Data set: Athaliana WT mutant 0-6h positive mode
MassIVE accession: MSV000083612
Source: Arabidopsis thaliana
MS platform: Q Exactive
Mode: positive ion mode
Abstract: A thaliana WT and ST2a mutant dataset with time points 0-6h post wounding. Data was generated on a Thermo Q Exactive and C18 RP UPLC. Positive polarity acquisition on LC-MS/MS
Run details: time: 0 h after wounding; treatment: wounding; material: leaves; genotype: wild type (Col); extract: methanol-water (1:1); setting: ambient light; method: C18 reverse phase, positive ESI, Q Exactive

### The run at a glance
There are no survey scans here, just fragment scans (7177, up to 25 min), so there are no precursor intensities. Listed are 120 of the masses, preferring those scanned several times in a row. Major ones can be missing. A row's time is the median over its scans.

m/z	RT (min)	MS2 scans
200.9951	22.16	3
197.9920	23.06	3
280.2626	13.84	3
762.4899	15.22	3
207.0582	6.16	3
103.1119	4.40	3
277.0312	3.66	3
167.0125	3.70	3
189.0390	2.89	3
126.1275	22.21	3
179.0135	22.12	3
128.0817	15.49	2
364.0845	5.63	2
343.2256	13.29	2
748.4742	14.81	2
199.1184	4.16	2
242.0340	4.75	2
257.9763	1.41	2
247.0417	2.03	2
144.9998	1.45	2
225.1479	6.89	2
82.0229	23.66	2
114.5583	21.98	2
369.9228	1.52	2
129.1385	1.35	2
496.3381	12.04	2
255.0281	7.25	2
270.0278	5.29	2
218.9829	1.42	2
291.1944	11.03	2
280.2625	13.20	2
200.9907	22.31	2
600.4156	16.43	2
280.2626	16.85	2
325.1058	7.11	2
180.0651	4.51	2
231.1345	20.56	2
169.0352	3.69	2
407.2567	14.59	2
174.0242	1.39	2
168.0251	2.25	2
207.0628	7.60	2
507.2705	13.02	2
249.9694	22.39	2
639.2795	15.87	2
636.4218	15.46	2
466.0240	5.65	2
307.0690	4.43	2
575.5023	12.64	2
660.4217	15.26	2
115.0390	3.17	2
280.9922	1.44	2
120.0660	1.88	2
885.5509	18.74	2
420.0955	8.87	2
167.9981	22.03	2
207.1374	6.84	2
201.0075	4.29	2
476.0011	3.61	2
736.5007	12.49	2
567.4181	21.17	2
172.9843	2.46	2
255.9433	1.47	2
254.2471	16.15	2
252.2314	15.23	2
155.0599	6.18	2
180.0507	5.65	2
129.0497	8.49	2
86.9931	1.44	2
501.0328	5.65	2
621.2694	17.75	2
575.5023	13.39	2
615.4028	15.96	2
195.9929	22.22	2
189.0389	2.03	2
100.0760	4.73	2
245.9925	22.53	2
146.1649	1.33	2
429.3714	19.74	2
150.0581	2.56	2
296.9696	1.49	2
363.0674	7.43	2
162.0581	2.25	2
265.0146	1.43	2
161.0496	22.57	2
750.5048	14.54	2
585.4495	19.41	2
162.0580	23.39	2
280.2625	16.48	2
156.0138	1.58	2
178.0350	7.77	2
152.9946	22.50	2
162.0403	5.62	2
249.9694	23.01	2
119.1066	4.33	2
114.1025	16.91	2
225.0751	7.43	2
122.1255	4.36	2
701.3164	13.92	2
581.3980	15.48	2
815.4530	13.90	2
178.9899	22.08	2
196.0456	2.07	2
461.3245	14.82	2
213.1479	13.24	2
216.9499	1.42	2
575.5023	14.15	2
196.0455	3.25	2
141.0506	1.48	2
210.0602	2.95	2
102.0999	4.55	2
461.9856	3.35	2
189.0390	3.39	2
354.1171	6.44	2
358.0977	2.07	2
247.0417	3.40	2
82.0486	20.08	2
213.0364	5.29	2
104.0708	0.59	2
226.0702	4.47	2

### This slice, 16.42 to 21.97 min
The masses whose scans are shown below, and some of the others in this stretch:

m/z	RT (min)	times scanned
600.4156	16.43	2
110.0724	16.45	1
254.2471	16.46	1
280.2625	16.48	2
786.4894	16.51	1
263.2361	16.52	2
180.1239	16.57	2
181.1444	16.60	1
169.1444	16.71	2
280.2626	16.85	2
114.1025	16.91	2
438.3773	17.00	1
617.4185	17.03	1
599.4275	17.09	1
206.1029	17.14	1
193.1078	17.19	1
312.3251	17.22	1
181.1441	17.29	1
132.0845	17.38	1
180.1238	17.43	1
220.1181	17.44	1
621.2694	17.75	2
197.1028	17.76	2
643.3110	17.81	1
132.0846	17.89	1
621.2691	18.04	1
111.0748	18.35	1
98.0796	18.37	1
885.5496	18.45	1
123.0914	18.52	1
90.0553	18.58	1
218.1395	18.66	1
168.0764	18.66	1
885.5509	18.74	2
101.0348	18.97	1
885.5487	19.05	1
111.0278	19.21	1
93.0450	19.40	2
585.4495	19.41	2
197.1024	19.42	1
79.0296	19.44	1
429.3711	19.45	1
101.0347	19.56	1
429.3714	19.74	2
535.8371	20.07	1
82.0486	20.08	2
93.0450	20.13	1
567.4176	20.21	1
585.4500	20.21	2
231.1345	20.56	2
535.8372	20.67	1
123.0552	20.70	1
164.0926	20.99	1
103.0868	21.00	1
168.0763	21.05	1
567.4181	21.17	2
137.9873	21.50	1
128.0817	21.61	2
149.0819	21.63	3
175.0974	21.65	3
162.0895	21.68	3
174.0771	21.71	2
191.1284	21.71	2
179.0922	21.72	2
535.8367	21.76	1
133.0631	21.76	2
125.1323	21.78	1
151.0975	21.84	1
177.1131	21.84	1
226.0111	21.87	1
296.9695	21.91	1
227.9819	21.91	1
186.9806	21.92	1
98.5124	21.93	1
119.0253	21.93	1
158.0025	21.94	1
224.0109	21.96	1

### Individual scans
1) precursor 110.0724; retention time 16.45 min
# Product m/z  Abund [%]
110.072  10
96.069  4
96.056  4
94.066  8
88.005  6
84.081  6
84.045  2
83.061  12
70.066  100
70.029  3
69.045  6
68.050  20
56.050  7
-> Likely formula C5H7N3 ([M+H]+, ion C5H8N3+).
Fragment ions:
56.050 C3H6N+ (C2H2N2 lost)
68.050 C4H6N+ (CH2N2 lost)
69.045 C3H5N2+ (C2H3N lost)
70.066 C4H8N+ (CN2 lost)
83.061 C4H7N2+ (HCN lost)
96.056 C4H6N3+ (CH2 lost)
110.072 C5H8N3+ (precursor)

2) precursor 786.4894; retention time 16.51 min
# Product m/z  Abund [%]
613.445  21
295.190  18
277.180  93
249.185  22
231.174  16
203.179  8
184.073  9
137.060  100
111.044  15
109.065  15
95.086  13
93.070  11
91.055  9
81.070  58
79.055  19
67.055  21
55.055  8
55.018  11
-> Low-mass fragments fit 111.044 C6H7O2+, 109.065 C7H9O+, 95.086 C7H11+, 93.070 C7H9+, 91.055 C7H7+, 81.070 C6H9+, 79.055 C6H7+, 67.055 C5H7+, 55.055 C4H7+, 55.018 C3H3O+.

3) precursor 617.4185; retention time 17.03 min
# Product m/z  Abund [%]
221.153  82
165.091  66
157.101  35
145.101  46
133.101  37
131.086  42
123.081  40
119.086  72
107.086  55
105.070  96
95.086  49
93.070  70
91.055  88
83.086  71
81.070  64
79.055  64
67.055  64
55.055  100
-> Best ion formula, uncertain: C40H57O5+.
Fragment ions:
55.055 C4H7+
67.055 C5H7+
79.055 C6H7+
81.070 C6H9+
83.086 C6H11+
91.055 C7H7+
93.070 C7H9+
95.086 C7H11+
105.070 C8H9+
107.086 C8H11+
119.086 C9H11+
123.081 C8H11O+
131.086 C10H11+
133.101 C10H13+
145.101 C11H13+
157.101 C12H13+
165.091 C10H13O2+
221.153 C14H21O2+

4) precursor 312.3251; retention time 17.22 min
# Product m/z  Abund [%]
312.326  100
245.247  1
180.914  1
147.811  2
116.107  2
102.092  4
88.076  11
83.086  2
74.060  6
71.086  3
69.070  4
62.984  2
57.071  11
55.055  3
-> Tentatively Icosanamide, CCCCCCCCCCCCCCCCCCCC(N)=O or a related isomer (C20H41NO, [M+H]+).
Structure candidates for C20H41NO [M+H]+, most likely first:
29% Icosanamide, CCCCCCCCCCCCCCCCCCCC(N)=O
71% not listed
Fragment ions:
55.055 C4H7+
57.071 C4H9+
69.070 C5H9+
71.086 C5H11+
74.060 C3H8NO+
83.086 C6H11+
88.076 C4H10NO+
102.092 C5H12NO+
116.107 C6H14NO+
312.326 C20H42NO+ (precursor)

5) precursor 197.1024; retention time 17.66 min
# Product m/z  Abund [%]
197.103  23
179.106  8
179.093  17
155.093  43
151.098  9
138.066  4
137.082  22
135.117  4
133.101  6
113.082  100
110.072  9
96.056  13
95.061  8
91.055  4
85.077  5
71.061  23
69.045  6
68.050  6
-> Likely formula C8H12N4O2 ([M+H]+, ion C8H13N4O2+).
Fragment ions:
68.050 C4H6N+
69.045 C3H5N2+
71.061 C3H7N2+
85.077 C4H9N2+
95.061 C5H7N2+
96.056 C4H6N3+
110.072 C5H8N3+ (C3H5NO2 lost)
113.082 C4H9N4+ (C4H4O2 lost)
137.082 C6H9N4+ (C2H4O2 lost)
138.066 C6H8N3O+ (C2H5NO lost)
151.098 C7H11N4+ (CH2O2 lost)
155.093 C6H11N4O+ (C2H2O lost)
179.093 C8H11N4O+ (H2O lost)
197.103 C8H13N4O2+ (precursor)

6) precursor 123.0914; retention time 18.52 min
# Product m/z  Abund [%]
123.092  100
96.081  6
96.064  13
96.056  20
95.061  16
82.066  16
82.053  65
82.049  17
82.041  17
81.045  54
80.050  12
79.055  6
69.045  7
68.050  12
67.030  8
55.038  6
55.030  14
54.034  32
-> Likely formula C7H10N2 ([M+H]+, ion C7H11N2+).
Fragment ions:
54.034 C3H4N+ (C4H7N lost)
55.030 C2H3N2+ (C5H8 lost)
67.030 C3H3N2+ (C4H8 lost)
68.050 C4H6N+ (C3H5N lost)
69.045 C3H5N2+ (C4H6 lost)
79.055 C6H7+ (CH4N2 lost)
80.050 C5H6N+ (C2H5N lost)
81.045 C4H5N2+ (C3H6 lost)
82.066 C5H8N+ (C2H3N lost)
95.061 C5H7N2+ (C2H4 lost)
96.081 C6H10N+ (HCN lost)
123.092 C7H11N2+ (precursor)

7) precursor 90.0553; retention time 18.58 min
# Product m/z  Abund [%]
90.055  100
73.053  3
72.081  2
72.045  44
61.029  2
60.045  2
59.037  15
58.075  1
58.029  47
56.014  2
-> Likely formula C3H7NO2 ([M+H]+, ion C3H8NO2+).
Structure candidates for C3H7NO2 [M+H]+, most likely first:
22% Alanine, CC(N)C(=O)O
3% methoxyacetamide, COCC(N)=O
3% 2-aminocyclopropane-1,1-diol, NC1CC1(O)O
72% not listed
Fragment ions:
56.014 C2H2NO+
58.029 C2H4NO+ (CH4O lost)
61.029 C2H5O2+ (CH3N lost)
72.045 C3H6NO+ (H2O lost)
90.055 C3H8NO2+ (precursor)

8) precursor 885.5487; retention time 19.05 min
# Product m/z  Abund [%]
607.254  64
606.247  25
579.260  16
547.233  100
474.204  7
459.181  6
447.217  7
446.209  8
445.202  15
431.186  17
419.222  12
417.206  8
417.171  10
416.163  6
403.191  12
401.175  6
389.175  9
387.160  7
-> Tentatively Pheophytin-b, C=Cc1c(C)c2cc3nc(c4c5[nH]c(cc6nc(cc1[nH]2)C(C=O)=C6CC)c(C)c5C(=O)C4C(=O)OC)C(CCC(=O)OCC=C(C)CCCC(C)CCCC(C)CCCC(C)C)C3C or a related isomer (C55H72N4O6, [M+H]+). Likely class: Tetrapyrroles and derivatives.
Fragment ions:
401.175 C26H25O4+
416.163 C24H22N3O4+
417.206 C27H29O4+
446.209 C26H28N3O4+
474.204 C27H28N3O5+
547.233 C33H31N4O4+
579.260 C34H35N4O5+
606.247 C35H34N4O6+•
607.254 C35H35N4O6+

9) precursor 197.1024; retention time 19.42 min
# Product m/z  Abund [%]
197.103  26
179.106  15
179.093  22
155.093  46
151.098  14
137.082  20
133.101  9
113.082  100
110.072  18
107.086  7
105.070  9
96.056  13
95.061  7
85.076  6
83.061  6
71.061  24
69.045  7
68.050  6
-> Likely formula C8H12N4O2 ([M+H]+, ion C8H13N4O2+).
Fragment ions:
68.050 C4H6N+
69.045 C3H5N2+
71.061 C3H7N2+
83.061 C4H7N2+
85.076 C4H9N2+
95.061 C5H7N2+
96.056 C4H6N3+
110.072 C5H8N3+ (C3H5NO2 lost)
113.082 C4H9N4+ (C4H4O2 lost)
137.082 C6H9N4+ (C2H4O2 lost)
151.098 C7H11N4+ (CH2O2 lost)
155.093 C6H11N4O+ (C2H2O lost)
179.093 C8H11N4O+ (H2O lost)
197.103 C8H13N4O2+ (precursor)

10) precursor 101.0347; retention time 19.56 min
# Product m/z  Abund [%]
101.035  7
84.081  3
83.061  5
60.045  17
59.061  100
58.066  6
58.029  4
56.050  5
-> No confident match or formula.

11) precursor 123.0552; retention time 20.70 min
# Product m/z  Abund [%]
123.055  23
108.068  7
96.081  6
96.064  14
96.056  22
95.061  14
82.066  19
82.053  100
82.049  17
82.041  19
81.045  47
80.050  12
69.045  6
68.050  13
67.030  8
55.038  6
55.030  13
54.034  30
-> Likely formula C6H6N2O ([M+H]+, ion C6H7N2O+).
Fragment ions:
54.034 C3H4N+ (C3H3NO lost)
55.030 C2H3N2+ (C4H4O lost)
67.030 C3H3N2+ (C3H4O lost)
68.050 C4H6N+ (C2HNO lost)
69.045 C3H5N2+ (C3H2O lost)
80.050 C5H6N+ (HNCO lost)
81.045 C4H5N2+ (C2H2O lost)
95.061 C5H7N2+ (CO lost)
123.055 C6H7N2O+ (precursor)

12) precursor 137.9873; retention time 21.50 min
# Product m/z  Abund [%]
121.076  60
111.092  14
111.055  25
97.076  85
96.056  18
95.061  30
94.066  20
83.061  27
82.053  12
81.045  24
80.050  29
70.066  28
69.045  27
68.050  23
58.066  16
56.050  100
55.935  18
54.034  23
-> No annotation.

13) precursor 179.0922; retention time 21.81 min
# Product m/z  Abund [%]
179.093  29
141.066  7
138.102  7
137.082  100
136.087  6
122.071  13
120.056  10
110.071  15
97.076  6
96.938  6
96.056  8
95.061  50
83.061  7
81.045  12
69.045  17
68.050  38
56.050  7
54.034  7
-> Composition C8H11N4O+; not identified further.
Fragment ions:
54.034 C3H4N+
56.050 C3H6N+
68.050 C4H6N+
69.045 C3H5N2+
81.045 C4H5N2+ (C4H6N2O lost)
83.061 C4H7N2+ (C4H4N2O lost)
95.061 C5H7N2+ (C3H4N2O lost)
96.056 C4H6N3+ (C4H5NO lost)
97.076 C5H9N2+ (C3H2N2O lost)
110.071 C5H8N3+ (C3H3NO lost)
120.056 C6H6N3+ (C2H5NO lost)
122.071 C6H8N3+ (C2H3NO lost)
136.087 C7H10N3+ (HNCO lost)
137.082 C6H9N4+ (C2H2O lost)
179.093 C8H11N4O+ (precursor)

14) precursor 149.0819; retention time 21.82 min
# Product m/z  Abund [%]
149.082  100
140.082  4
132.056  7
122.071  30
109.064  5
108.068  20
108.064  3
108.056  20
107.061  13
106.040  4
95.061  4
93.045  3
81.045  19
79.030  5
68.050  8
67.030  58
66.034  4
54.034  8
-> Composition C7H9N4+; not identified further.
Fragment ions:
54.034 C3H4N+ (C4H5N3 lost)
66.034 C4H4N+ (C3H5N3 lost)
67.030 C3H3N2+ (C4H6N2 lost)
68.050 C4H6N+ (C3H3N3 lost)
79.030 C4H3N2+ (C3H6N2 lost)
81.045 C4H5N2+ (C3H4N2 lost)
93.045 C5H5N2+ (C2H4N2 lost)
95.061 C5H7N2+ (C2H2N2 lost)
106.040 C5H4N3+ (C2H5N lost)
107.061 C6H7N2+ (CH2N2 lost)
108.056 C5H6N3+ (C2H3N lost)
108.068 C6H8N2+•
122.071 C6H8N3+ (HCN lost)
132.056 C7H6N3+ (NH3 lost)
149.082 C7H9N4+ (precursor)

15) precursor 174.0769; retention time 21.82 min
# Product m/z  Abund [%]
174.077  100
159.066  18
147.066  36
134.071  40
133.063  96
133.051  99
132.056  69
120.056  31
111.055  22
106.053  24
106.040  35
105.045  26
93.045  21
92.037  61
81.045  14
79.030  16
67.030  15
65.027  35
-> Composition C8H8N5+; not identified further.
Fragment ions:
65.027 C4H3N+•
67.030 C3H3N2+
79.030 C4H3N2+ (C4H5N3 lost)
81.045 C4H5N2+ (C4H3N3 lost)
92.037 C5H4N2+•
93.045 C5H5N2+ (C3H3N3 lost)
105.045 C6H5N2+ (C2H3N3 lost)
106.040 C5H4N3+ (C3H4N2 lost)
106.053 C6H6N2+•
120.056 C6H6N3+ (C2H2N2 lost)
132.056 C7H6N3+ (CH2N2 lost)
133.051 C6H5N4+ (C2H3N lost)
133.063 C7H7N3+•
134.071 C7H8N3+ (CN2 lost)
147.066 C7H7N4+ (HCN lost)
174.077 C8H8N5+ (precursor)

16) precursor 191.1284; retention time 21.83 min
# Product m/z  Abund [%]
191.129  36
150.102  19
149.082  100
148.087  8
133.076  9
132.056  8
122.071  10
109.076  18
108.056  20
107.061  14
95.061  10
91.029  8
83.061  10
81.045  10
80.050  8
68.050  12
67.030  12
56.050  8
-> Composition C10H15N4+; not identified further.
Fragment ions:
56.050 C3H6N+
67.030 C3H3N2+
68.050 C4H6N+
80.050 C5H6N+
81.045 C4H5N2+
83.061 C4H7N2+
91.029 C5H3N2+
95.061 C5H7N2+ (C5H8N2 lost)
107.061 C6H7N2+ (C4H8N2 lost)
108.056 C5H6N3+ (C5H9N lost)
109.076 C6H9N2+ (C4H6N2 lost)
122.071 C6H8N3+ (C4H7N lost)
132.056 C7H6N3+ (C3H9N lost)
133.076 C8H9N2+ (C2H6N2 lost)
148.087 C8H10N3+ (C2H5N lost)
149.082 C7H9N4+ (C3H6 lost)
150.102 C8H12N3+ (C2H3N lost)
191.129 C10H15N4+ (precursor)

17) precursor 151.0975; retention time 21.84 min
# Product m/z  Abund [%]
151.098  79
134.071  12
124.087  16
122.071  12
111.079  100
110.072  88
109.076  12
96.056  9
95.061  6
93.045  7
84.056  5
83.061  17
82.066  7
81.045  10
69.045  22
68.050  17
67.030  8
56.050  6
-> Composition C7H11N4+; not identified further.
Fragment ions:
56.050 C3H6N+ (C4H5N3 lost)
67.030 C3H3N2+ (C4H8N2 lost)
68.050 C4H6N+ (C3H5N3 lost)
69.045 C3H5N2+ (C4H6N2 lost)
81.045 C4H5N2+ (C3H6N2 lost)
82.066 C5H8N+ (C2H3N3 lost)
83.061 C4H7N2+ (C3H4N2 lost)
84.056 C3H6N3+ (C4H5N lost)
93.045 C5H5N2+ (C2H6N2 lost)
95.061 C5H7N2+ (C2H4N2 lost)
96.056 C4H6N3+ (C3H5N lost)
109.076 C6H9N2+ (CH2N2 lost)
110.072 C5H8N3+ (C2H3N lost)
122.071 C6H8N3+ (CH3N lost)
124.087 C6H10N3+ (HCN lost)
134.071 C7H8N3+ (NH3 lost)
151.098 C7H11N4+ (precursor)

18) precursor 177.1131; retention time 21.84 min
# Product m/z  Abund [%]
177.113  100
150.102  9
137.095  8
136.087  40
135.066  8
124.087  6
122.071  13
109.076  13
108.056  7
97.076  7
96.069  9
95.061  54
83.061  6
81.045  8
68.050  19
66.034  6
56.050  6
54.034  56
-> Composition C9H13N4+; not identified further.
Fragment ions:
54.034 C3H4N+
56.050 C3H6N+
66.034 C4H4N+
68.050 C4H6N+
81.045 C4H5N2+ (C5H8N2 lost)
83.061 C4H7N2+ (C5H6N2 lost)
95.061 C5H7N2+ (C4H6N2 lost)
97.076 C5H9N2+ (C4H4N2 lost)
108.056 C5H6N3+ (C4H7N lost)
109.076 C6H9N2+ (C3H4N2 lost)
122.071 C6H8N3+ (C3H5N lost)
124.087 C6H10N3+ (C3H3N lost)
135.066 C6H7N4+ (C3H6 lost)
136.087 C7H10N3+ (C2H3N lost)
137.095 C7H11N3+•
150.102 C8H12N3+ (HCN lost)
177.113 C9H13N4+ (precursor)

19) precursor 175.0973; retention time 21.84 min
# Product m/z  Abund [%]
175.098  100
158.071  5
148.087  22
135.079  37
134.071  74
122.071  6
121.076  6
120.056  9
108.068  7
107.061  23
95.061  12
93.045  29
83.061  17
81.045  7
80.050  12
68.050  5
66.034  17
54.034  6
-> Composition C9H11N4+; not identified further.
Fragment ions:
54.034 C3H4N+
66.034 C4H4N+
68.050 C4H6N+
80.050 C5H6N+ (C4H5N3 lost)
81.045 C4H5N2+ (C5H6N2 lost)
83.061 C4H7N2+ (C5H4N2 lost)
93.045 C5H5N2+ (C4H6N2 lost)
95.061 C5H7N2+ (C4H4N2 lost)
107.061 C6H7N2+ (C3H4N2 lost)
108.068 C6H8N2+•
120.056 C6H6N3+ (C3H5N lost)
121.076 C7H9N2+ (C2H2N2 lost)
122.071 C6H8N3+ (C3H3N lost)
134.071 C7H8N3+ (C2H3N lost)
135.079 C7H9N3+•
148.087 C8H10N3+ (HCN lost)
158.071 C9H8N3+ (NH3 lost)
175.098 C9H11N4+ (precursor)

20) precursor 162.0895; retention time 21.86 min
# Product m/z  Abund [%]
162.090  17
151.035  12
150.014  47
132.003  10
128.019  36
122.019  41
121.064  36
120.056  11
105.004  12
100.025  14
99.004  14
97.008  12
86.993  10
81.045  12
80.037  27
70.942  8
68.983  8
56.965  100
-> Low-mass fragments fit 120.056 C6H6N3+.

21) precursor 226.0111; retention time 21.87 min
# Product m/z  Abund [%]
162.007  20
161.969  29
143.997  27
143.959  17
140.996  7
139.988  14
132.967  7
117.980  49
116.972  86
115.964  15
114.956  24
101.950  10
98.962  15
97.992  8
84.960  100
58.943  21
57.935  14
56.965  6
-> Reads as inorganic or metal-containing ion.

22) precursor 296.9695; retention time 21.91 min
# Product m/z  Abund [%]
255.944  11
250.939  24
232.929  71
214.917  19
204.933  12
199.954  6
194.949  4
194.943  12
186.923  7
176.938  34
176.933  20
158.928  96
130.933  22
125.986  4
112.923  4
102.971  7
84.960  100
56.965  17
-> Reads as inorganic or metal-containing ion.

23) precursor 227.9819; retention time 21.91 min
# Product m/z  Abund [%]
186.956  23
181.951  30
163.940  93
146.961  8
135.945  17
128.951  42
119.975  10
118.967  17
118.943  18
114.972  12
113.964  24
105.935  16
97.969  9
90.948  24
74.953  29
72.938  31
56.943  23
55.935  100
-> Reads as inorganic or metal-containing ion.

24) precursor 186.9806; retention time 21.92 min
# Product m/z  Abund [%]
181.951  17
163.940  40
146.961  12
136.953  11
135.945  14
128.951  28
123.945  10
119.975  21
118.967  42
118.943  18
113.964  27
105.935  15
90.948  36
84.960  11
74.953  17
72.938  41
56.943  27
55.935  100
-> Reads as inorganic or metal-containing ion.

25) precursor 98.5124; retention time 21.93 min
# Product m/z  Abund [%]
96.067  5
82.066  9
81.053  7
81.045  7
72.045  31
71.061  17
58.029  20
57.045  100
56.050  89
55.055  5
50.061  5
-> Unknown.

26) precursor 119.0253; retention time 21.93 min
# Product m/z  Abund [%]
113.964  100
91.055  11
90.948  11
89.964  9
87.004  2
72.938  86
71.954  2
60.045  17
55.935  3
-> Reads as inorganic or metal-containing ion.

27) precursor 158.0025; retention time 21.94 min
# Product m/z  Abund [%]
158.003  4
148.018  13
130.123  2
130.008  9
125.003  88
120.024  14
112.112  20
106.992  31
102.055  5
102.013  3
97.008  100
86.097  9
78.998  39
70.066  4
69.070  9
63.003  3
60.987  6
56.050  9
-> Not annotated.

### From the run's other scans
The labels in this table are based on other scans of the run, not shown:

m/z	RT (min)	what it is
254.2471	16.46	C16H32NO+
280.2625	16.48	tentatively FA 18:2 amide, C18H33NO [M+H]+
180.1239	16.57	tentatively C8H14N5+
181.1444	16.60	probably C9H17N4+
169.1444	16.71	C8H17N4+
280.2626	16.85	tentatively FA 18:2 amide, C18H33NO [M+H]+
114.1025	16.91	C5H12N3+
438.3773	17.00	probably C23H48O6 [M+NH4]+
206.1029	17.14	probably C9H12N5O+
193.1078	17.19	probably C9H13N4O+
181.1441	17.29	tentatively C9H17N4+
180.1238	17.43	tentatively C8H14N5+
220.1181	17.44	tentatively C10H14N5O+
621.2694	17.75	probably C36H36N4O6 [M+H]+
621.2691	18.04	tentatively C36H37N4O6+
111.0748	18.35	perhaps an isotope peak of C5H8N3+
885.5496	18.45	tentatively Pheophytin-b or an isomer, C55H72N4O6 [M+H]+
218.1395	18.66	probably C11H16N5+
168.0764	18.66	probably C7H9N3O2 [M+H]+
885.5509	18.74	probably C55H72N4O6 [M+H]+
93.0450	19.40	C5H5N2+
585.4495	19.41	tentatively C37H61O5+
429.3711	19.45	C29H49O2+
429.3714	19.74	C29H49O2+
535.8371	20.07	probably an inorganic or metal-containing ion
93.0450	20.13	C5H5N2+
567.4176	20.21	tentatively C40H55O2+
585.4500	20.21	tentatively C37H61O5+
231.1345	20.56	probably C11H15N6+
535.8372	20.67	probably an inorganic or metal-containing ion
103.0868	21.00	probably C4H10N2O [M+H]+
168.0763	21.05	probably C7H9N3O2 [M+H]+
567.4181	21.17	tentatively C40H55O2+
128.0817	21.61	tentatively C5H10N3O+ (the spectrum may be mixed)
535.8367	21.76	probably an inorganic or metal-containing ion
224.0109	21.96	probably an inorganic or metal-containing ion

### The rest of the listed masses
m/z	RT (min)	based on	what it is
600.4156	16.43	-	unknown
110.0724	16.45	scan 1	probably C5H7N3 [M+H]+
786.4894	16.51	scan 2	unknown
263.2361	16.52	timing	probably [M+H-NH3]+ of the molecule that gives 280.2625 (tentatively FA 18:2 amide)
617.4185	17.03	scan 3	tentatively C40H57O5+
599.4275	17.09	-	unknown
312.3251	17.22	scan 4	tentatively Icosanamide or an isomer, C20H41NO [M+H]+
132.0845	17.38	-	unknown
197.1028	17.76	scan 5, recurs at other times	probably C8H12N4O2 [M+H]+ (perhaps background, or a peak's tail)
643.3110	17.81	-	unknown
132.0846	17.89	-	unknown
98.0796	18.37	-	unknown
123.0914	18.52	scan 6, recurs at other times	probably C7H10N2 [M+H]+ (perhaps background, or a peak's tail)
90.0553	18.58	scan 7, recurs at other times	probably C3H7NO2 [M+H]+ (perhaps background, or a peak's tail)
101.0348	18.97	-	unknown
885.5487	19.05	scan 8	tentatively Pheophytin-b or an isomer, C55H72N4O6 [M+H]+
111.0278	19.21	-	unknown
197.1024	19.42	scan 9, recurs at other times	probably C8H12N4O2 [M+H]+ (perhaps background, or a peak's tail)
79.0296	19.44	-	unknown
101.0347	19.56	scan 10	unknown
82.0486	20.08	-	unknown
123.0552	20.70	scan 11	probably C6H6N2O [M+H]+
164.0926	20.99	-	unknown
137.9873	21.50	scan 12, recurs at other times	unknown (perhaps background, or a peak's tail)
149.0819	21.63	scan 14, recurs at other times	C7H9N4+ (perhaps background, or a peak's tail)
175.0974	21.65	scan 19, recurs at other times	C9H11N4+ (perhaps background, or a peak's tail)
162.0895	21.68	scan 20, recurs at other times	unknown (perhaps background, or a peak's tail)
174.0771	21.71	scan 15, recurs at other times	C8H8N5+ (perhaps background, or a peak's tail)
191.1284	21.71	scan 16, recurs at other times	C10H15N4+ (perhaps background, or a peak's tail)
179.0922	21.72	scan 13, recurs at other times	C8H11N4O+ (perhaps background, or a peak's tail)
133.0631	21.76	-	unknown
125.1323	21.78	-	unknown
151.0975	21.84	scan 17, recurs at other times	C7H11N4+ (perhaps background, or a peak's tail)
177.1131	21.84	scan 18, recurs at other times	C9H13N4+ (perhaps background, or a peak's tail)
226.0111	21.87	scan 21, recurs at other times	probably an inorganic or metal-containing ion (perhaps background, or a peak's tail)
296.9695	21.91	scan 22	probably an inorganic or metal-containing ion
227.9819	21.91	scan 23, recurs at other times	probably an inorganic or metal-containing ion (perhaps background, or a peak's tail)
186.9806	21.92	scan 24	probably an inorganic or metal-containing ion
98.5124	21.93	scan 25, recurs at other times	unknown (perhaps background, or a peak's tail)
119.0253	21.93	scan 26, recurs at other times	probably an inorganic or metal-containing ion (perhaps background, or a peak's tail)
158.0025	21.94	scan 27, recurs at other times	unknown (perhaps background, or a peak's tail)

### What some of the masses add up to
- At 16.48 min, 2 masses probably come from one molecule, tentatively FA 18:2 amide (C18H33NO): 280.2625 [M+H]+ and 263.2361 [M+H-NH3]+.